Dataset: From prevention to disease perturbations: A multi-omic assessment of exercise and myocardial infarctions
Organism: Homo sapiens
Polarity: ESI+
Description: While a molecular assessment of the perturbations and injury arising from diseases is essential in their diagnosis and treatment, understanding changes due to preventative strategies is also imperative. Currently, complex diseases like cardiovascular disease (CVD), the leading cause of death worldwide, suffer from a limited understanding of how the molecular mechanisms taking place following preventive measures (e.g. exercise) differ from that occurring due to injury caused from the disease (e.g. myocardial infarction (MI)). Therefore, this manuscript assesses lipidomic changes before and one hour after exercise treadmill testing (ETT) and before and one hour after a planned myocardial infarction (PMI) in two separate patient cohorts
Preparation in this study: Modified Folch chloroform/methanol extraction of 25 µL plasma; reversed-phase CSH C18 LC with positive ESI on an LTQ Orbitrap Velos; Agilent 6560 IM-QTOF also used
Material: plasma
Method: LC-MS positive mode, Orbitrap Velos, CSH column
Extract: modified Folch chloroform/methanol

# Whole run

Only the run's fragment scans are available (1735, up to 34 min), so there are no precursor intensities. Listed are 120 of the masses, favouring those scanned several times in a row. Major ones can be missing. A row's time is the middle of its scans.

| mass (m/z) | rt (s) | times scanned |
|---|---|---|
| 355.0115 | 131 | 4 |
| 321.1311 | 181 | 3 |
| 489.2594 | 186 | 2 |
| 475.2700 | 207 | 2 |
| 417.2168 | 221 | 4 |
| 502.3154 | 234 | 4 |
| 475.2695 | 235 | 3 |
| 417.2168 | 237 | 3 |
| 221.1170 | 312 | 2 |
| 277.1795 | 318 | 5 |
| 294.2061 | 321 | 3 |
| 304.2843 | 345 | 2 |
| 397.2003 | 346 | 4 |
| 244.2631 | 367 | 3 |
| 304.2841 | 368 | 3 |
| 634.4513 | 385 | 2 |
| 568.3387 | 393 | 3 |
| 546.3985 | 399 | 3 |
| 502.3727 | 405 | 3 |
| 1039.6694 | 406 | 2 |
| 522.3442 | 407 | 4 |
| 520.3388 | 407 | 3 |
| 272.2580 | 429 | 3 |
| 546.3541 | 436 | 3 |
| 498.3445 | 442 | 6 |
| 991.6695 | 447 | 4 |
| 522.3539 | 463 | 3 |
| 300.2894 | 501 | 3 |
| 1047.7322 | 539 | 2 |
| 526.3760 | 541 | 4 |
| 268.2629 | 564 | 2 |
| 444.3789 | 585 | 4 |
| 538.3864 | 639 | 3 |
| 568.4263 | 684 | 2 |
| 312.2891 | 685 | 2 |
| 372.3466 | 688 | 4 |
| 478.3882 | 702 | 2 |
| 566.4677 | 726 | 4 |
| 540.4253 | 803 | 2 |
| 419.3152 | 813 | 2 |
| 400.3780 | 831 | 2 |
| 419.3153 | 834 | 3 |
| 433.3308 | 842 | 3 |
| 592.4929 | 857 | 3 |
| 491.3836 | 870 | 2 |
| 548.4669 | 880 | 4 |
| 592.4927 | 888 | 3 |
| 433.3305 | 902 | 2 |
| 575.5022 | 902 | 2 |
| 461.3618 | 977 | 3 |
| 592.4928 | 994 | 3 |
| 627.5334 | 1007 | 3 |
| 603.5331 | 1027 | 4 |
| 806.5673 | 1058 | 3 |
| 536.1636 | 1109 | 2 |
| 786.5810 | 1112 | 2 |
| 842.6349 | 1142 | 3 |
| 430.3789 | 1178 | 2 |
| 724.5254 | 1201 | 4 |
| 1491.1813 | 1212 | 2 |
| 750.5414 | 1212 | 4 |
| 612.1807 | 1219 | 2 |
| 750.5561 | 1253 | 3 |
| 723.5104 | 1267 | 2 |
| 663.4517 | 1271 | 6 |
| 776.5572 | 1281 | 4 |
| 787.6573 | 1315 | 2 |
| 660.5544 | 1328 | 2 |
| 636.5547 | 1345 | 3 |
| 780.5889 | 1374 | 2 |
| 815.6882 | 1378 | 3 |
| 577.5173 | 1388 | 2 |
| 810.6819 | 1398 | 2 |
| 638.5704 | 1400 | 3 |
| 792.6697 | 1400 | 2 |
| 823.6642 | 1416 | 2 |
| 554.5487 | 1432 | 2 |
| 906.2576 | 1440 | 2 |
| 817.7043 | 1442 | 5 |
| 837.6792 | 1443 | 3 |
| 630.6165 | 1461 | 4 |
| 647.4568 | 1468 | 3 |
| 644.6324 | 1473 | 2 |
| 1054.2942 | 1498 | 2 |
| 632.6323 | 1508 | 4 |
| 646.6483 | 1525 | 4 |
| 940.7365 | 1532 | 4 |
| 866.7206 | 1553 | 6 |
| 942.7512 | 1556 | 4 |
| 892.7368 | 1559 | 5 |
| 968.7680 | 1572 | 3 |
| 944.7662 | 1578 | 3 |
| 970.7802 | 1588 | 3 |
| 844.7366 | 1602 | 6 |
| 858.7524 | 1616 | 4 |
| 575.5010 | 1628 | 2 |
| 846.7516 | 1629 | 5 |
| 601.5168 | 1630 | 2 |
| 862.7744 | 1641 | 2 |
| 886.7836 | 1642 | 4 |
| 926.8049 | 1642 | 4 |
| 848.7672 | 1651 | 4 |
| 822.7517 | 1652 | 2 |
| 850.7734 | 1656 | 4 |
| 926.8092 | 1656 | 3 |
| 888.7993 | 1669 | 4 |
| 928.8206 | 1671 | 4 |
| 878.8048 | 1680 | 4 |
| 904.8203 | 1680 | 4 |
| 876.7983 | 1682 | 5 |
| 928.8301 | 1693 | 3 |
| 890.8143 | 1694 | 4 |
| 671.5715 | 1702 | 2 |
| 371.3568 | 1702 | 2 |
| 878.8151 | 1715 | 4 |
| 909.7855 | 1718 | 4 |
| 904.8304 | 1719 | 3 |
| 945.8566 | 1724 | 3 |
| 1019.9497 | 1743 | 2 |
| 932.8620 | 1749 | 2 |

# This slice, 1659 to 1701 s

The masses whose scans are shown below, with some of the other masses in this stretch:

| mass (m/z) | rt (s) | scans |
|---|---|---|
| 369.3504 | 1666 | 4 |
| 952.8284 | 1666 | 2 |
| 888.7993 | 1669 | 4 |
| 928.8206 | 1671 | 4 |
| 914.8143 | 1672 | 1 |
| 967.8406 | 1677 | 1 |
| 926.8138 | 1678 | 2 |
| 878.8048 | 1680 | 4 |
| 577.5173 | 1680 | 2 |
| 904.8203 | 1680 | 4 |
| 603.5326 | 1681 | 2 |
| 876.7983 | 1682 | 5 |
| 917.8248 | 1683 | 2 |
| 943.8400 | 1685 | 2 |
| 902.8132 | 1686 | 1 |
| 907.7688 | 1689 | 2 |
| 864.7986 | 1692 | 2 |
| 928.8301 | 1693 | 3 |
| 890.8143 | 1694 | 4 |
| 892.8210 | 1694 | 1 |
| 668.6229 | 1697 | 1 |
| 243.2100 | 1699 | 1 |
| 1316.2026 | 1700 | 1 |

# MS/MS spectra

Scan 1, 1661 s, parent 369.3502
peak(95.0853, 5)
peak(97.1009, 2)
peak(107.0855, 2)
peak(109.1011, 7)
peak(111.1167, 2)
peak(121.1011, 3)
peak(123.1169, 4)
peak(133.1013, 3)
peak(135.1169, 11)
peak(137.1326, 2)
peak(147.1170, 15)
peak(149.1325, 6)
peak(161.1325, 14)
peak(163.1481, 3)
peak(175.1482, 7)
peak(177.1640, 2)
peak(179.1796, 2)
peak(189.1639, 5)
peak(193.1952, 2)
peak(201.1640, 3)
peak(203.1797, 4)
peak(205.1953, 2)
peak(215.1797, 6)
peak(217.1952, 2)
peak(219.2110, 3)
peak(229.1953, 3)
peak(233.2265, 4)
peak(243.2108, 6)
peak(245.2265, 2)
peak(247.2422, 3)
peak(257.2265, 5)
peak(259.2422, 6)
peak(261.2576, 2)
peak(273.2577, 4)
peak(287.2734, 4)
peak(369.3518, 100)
Composition C27H45+; not identified further. Class: Steroids and steroid derivatives.
Peak formulas, by exact mass:
- 369.3518 precursor
- 287.2734 C21H35+ (C6H10 lost)
- 273.2577 C20H33+ (C7H12 lost)
- 261.2576 C19H33+
- 259.2422 C19H31+
- 257.2265 C19H29+
- 247.2422 C18H31+
- 245.2265 C18H29+
- 243.2108 C18H27+
- 233.2265 C17H29+
- 229.1953 C17H25+
- 219.2110 C16H27+
- 217.1952 C16H25+
- 215.1797 C16H23+
- 205.1953 C15H25+
- 203.1797 C15H23+
- 201.1640 C15H21+
- 193.1952 C14H25+
- 189.1639 C14H21+
- 179.1796 C13H23+
- 177.1640 C13H21+
- 175.1482 C13H19+
- 163.1481 C12H19+
- 161.1325 C12H17+
- 149.1325 C11H17+
- 147.1170 C11H15+
- 137.1326 C10H17+
- 135.1169 C10H15+
- 133.1013 C10H13+
- 123.1169 C9H15+
- 121.1011 C9H13+
- 111.1167 C8H15+
- 109.1011 C8H13+
- 107.0855 C8H11+
- 97.1009 C7H13+
- 95.0853 C7H11+

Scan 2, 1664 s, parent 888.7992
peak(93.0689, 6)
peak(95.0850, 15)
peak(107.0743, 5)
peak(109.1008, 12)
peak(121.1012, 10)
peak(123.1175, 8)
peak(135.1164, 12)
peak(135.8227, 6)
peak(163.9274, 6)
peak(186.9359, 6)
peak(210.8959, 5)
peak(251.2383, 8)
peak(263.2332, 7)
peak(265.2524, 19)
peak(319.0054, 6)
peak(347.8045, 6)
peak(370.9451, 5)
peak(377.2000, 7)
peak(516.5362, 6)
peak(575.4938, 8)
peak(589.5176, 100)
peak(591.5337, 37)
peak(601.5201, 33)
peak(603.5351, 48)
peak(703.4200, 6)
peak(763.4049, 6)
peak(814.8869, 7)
Level 3: TG 53:3 | C56H102O6 | [M+NH4]+. Sum composition; the individual chains are not resolved.
Peak formulas, by exact mass:
- 603.5351 C39H71O4+
- 601.5201 C39H69O4+
- 591.5337 C38H71O4+
- 589.5176 C38H69O4+
- 265.2524 C18H33O+
- 135.1164 C10H15+
- 123.1175 C9H15+
- 121.1012 C9H13+
- 109.1008 C8H13+
- 95.0850 C7H11+
- 93.0689 C7H9+

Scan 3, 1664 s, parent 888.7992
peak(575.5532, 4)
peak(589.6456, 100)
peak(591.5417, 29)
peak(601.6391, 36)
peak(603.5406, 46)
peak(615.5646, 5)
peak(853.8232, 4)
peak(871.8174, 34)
Ion formula probably C56H106NO6+. A better scan would help confirm this.

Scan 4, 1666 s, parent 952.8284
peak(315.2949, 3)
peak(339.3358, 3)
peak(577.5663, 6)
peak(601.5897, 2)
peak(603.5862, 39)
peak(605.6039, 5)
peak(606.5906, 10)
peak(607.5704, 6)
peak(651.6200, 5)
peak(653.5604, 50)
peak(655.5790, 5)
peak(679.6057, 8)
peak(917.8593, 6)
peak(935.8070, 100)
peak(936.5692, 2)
Composition C61H110NO6+; not identified further. Class: Glycerolipids.
Peak formulas, by exact mass:
- 935.8070 C61H107O6+ (NH3 lost)
- 605.6039 C44H77+
- 603.5862 C44H75+

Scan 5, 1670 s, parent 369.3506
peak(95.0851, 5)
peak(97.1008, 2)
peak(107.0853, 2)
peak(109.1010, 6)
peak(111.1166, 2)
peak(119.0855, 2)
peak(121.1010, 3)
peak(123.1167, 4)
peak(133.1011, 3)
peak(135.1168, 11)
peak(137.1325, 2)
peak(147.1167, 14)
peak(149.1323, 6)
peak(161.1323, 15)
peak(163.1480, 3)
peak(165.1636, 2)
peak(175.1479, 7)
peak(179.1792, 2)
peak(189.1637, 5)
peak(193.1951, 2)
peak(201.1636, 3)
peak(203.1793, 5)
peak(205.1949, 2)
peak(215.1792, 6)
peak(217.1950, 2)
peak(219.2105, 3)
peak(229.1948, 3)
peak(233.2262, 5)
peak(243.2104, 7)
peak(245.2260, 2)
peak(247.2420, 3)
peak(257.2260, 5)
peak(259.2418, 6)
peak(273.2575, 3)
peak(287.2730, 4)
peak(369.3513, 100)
Composition C27H45+; not identified further. Class: Steroids and steroid derivatives.
Peak formulas, by exact mass:
- 369.3513 precursor
- 287.2730 C21H35+ (C6H10 lost)
- 273.2575 C20H33+ (C7H12 lost)
- 259.2418 C19H31+
- 257.2260 C19H29+
- 247.2420 C18H31+
- 245.2260 C18H29+
- 243.2104 C18H27+
- 233.2262 C17H29+
- 229.1948 C17H25+
- 219.2105 C16H27+
- 217.1950 C16H25+
- 215.1792 C16H23+
- 205.1949 C15H25+
- 203.1793 C15H23+
- 201.1636 C15H21+
- 193.1951 C14H25+
- 189.1637 C14H21+
- 179.1792 C13H23+
- 175.1479 C13H19+
- 165.1636 C12H21+
- 163.1480 C12H19+
- 161.1323 C12H17+
- 149.1323 C11H17+
- 147.1167 C11H15+
- 137.1325 C10H17+
- 135.1168 C10H15+
- 133.1011 C10H13+
- 123.1167 C9H15+
- 121.1010 C9H13+
- 119.0855 C9H11+
- 111.1166 C8H15+
- 109.1010 C8H13+
- 107.0853 C8H11+
- 97.1008 C7H13+
- 95.0851 C7H11+

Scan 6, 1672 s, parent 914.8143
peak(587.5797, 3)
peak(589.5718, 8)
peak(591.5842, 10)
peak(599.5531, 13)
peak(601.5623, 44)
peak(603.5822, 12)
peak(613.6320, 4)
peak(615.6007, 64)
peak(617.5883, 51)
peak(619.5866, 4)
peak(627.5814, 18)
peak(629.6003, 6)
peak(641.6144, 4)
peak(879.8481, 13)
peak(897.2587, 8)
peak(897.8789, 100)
Composition C58H108NO6+; not identified further. A better scan would help confirm this.

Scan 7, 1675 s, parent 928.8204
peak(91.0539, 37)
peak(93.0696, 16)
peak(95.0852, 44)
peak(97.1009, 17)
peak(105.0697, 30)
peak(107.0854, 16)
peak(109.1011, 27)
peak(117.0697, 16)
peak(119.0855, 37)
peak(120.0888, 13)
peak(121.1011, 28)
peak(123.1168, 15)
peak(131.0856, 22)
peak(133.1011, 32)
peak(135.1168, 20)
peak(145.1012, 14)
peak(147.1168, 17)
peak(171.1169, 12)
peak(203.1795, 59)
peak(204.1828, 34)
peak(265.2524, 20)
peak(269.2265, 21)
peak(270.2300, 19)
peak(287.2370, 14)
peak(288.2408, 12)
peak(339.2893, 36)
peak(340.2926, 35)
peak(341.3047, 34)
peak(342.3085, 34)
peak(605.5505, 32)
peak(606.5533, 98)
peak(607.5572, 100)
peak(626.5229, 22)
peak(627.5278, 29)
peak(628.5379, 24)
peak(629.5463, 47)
Ion formula probably C59H108NO6+. Class: Glycerolipids. The selected precursor is its M+2 isotope peak.

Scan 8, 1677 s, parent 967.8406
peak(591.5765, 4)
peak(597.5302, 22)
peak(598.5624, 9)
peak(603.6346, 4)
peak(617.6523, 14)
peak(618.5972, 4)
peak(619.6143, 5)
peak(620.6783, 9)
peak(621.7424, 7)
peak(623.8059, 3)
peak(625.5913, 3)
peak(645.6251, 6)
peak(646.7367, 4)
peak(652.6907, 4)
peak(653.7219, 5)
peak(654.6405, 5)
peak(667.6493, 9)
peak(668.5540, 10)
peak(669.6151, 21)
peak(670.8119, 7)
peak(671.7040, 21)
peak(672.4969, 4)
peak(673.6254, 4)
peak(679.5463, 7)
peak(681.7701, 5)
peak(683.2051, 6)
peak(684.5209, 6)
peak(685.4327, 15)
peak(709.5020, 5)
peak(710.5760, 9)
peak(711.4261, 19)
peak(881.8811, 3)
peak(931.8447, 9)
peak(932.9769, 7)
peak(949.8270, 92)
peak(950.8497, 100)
Ion formula probably C61H111N2O6+. This ion alone may not settle the call.

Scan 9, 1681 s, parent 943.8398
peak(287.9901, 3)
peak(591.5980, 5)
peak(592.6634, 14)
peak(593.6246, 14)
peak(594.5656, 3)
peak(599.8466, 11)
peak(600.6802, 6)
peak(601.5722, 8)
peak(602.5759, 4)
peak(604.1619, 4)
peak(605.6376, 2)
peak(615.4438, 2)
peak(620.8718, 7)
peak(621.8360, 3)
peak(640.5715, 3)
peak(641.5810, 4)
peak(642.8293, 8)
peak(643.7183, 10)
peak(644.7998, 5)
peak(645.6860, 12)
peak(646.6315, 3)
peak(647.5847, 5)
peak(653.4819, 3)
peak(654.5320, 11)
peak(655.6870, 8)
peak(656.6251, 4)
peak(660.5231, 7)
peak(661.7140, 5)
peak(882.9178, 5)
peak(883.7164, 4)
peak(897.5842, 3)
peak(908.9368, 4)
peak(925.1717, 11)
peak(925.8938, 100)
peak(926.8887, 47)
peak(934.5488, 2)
Ion formula probably C59H111N2O6+. This ion alone may not settle the call. Much of the strong signal is not assigned to this ion.

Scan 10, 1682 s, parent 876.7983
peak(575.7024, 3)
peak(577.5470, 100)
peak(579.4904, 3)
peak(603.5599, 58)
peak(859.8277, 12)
Ion formula probably C55H106NO6+.

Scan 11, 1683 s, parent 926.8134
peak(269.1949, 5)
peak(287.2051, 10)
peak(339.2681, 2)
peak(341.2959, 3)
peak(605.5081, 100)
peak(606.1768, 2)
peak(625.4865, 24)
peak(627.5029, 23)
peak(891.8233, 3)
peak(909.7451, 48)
Composition C59H108NO6+; not identified further. A better scan would help confirm this.

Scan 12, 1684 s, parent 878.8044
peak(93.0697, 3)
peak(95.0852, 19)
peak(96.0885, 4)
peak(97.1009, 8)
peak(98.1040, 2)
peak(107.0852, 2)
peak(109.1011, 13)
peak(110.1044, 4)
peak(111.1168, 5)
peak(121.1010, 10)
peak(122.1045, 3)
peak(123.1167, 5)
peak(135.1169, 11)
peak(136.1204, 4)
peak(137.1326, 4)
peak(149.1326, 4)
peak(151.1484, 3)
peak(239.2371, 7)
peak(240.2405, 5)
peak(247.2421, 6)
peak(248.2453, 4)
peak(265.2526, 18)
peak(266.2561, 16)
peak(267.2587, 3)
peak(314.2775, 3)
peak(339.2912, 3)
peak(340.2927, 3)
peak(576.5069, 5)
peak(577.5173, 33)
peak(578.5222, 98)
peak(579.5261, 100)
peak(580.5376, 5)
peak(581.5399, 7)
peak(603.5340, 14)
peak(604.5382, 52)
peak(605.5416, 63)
Composition C55H106NO6+; not identified further. The selected precursor is its M+2 isotope peak.

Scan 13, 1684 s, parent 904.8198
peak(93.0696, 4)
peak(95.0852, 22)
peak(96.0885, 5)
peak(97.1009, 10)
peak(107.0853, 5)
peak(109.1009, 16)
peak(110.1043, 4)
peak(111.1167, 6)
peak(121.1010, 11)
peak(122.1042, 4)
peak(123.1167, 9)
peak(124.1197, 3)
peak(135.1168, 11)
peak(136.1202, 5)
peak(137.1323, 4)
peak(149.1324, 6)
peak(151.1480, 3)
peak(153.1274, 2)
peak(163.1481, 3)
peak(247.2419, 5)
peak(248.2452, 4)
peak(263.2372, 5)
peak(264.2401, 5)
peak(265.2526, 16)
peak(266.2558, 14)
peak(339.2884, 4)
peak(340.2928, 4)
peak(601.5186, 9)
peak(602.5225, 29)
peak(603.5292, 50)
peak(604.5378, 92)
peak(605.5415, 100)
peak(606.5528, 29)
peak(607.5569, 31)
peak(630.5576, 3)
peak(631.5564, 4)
Ion formula probably C57H108NO6+. The selected precursor is its M+2 isotope peak.

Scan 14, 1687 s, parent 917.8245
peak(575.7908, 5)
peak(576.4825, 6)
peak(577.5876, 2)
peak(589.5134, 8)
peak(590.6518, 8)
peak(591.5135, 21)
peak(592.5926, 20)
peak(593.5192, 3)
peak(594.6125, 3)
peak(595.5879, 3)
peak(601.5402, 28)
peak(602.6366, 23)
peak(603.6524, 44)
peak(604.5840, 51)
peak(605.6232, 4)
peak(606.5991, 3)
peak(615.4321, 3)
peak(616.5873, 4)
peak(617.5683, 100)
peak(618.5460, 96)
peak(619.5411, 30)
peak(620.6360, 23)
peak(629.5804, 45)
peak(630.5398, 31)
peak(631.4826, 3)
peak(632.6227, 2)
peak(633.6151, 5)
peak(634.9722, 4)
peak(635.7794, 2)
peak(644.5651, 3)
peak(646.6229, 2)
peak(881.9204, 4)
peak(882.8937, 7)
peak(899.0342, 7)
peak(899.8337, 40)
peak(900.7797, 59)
Ion formula probably C57H109N2O6+. A better scan would help confirm this.
Peak formulas, by exact mass:
- 633.6151 C42H81O3+
- 629.5804 C37H77N2O5+
- 620.6360 C41H82NO2+
- 619.5411 C38H71N2O4+
- 618.5460 C39H72NO4+
- 605.6232 C41H81O2+
- 603.6524 C41H83N2+
- 601.5402 C36H73O6+
- 592.5926 C43H76+•
- 589.5134 C33H69N2O6+

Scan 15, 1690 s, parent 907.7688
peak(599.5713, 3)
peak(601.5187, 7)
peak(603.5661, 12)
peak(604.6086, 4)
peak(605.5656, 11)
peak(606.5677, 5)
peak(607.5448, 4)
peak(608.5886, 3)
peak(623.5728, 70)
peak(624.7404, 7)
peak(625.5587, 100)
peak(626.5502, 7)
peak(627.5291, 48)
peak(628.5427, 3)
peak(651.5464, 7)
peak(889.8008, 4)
Composition C57H104NaO6+; not identified further. A better scan would help confirm this.

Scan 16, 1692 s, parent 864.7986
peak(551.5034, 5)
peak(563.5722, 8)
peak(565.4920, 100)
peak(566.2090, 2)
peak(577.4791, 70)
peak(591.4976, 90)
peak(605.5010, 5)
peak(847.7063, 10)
Composition C54H106NO6+; not identified further. A better scan would help confirm this. Much of the strong signal is not assigned to this ion.

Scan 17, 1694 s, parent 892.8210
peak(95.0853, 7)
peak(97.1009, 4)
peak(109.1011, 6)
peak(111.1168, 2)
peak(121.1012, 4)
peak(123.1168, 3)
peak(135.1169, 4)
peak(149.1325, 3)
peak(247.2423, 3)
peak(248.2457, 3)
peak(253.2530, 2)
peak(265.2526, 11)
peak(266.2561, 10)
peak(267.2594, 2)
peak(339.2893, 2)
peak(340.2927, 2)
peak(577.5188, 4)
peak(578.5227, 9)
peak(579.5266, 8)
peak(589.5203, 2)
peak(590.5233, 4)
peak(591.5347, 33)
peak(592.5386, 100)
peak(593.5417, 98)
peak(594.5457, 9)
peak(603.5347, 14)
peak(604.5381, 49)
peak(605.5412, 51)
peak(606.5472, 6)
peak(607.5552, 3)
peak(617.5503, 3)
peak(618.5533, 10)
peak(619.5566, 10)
Composition C56H108NO6+; not identified further. The selected precursor is its M+2 isotope peak.

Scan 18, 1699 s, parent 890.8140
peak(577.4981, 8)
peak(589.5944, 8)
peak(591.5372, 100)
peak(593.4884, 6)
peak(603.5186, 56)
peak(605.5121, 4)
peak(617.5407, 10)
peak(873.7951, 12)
Composition C56H108NO6+; not identified further.

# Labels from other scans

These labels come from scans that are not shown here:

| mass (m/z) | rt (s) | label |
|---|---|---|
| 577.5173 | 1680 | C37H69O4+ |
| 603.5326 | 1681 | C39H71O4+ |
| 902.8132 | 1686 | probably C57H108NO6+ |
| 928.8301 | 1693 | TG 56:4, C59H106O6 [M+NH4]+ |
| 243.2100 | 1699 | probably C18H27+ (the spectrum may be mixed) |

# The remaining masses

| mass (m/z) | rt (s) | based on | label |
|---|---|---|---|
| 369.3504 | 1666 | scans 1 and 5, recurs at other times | C27H45+ (perhaps background, or a peak's tail) |
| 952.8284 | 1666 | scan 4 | C61H110NO6+ |
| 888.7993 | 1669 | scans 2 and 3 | TG 53:3, C56H102O6 [M+NH4]+ |
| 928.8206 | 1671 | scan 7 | perhaps an isotope peak of C59H108NO6+ |
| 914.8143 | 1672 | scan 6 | probably C58H108NO6+ |
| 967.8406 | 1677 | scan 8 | tentatively C61H111N2O6+ |
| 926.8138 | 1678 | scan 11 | probably C59H108NO6+ |
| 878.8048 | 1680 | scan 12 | perhaps an isotope peak of C55H106NO6+ |
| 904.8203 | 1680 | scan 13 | perhaps an isotope peak of C57H108NO6+ |
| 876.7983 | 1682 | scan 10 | tentatively C55H106NO6+ |
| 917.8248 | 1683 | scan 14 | tentatively C57H109N2O6+ |
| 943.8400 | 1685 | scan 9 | tentatively C59H111N2O6+ (the spectrum may be mixed) |
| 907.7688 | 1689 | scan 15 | probably C57H104NaO6+ |
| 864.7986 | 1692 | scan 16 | probably C54H106NO6+ (the spectrum may be mixed) |
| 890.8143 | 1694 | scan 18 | probably C56H108NO6+ |
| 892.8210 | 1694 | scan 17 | perhaps an isotope peak of C56H108NO6+ |
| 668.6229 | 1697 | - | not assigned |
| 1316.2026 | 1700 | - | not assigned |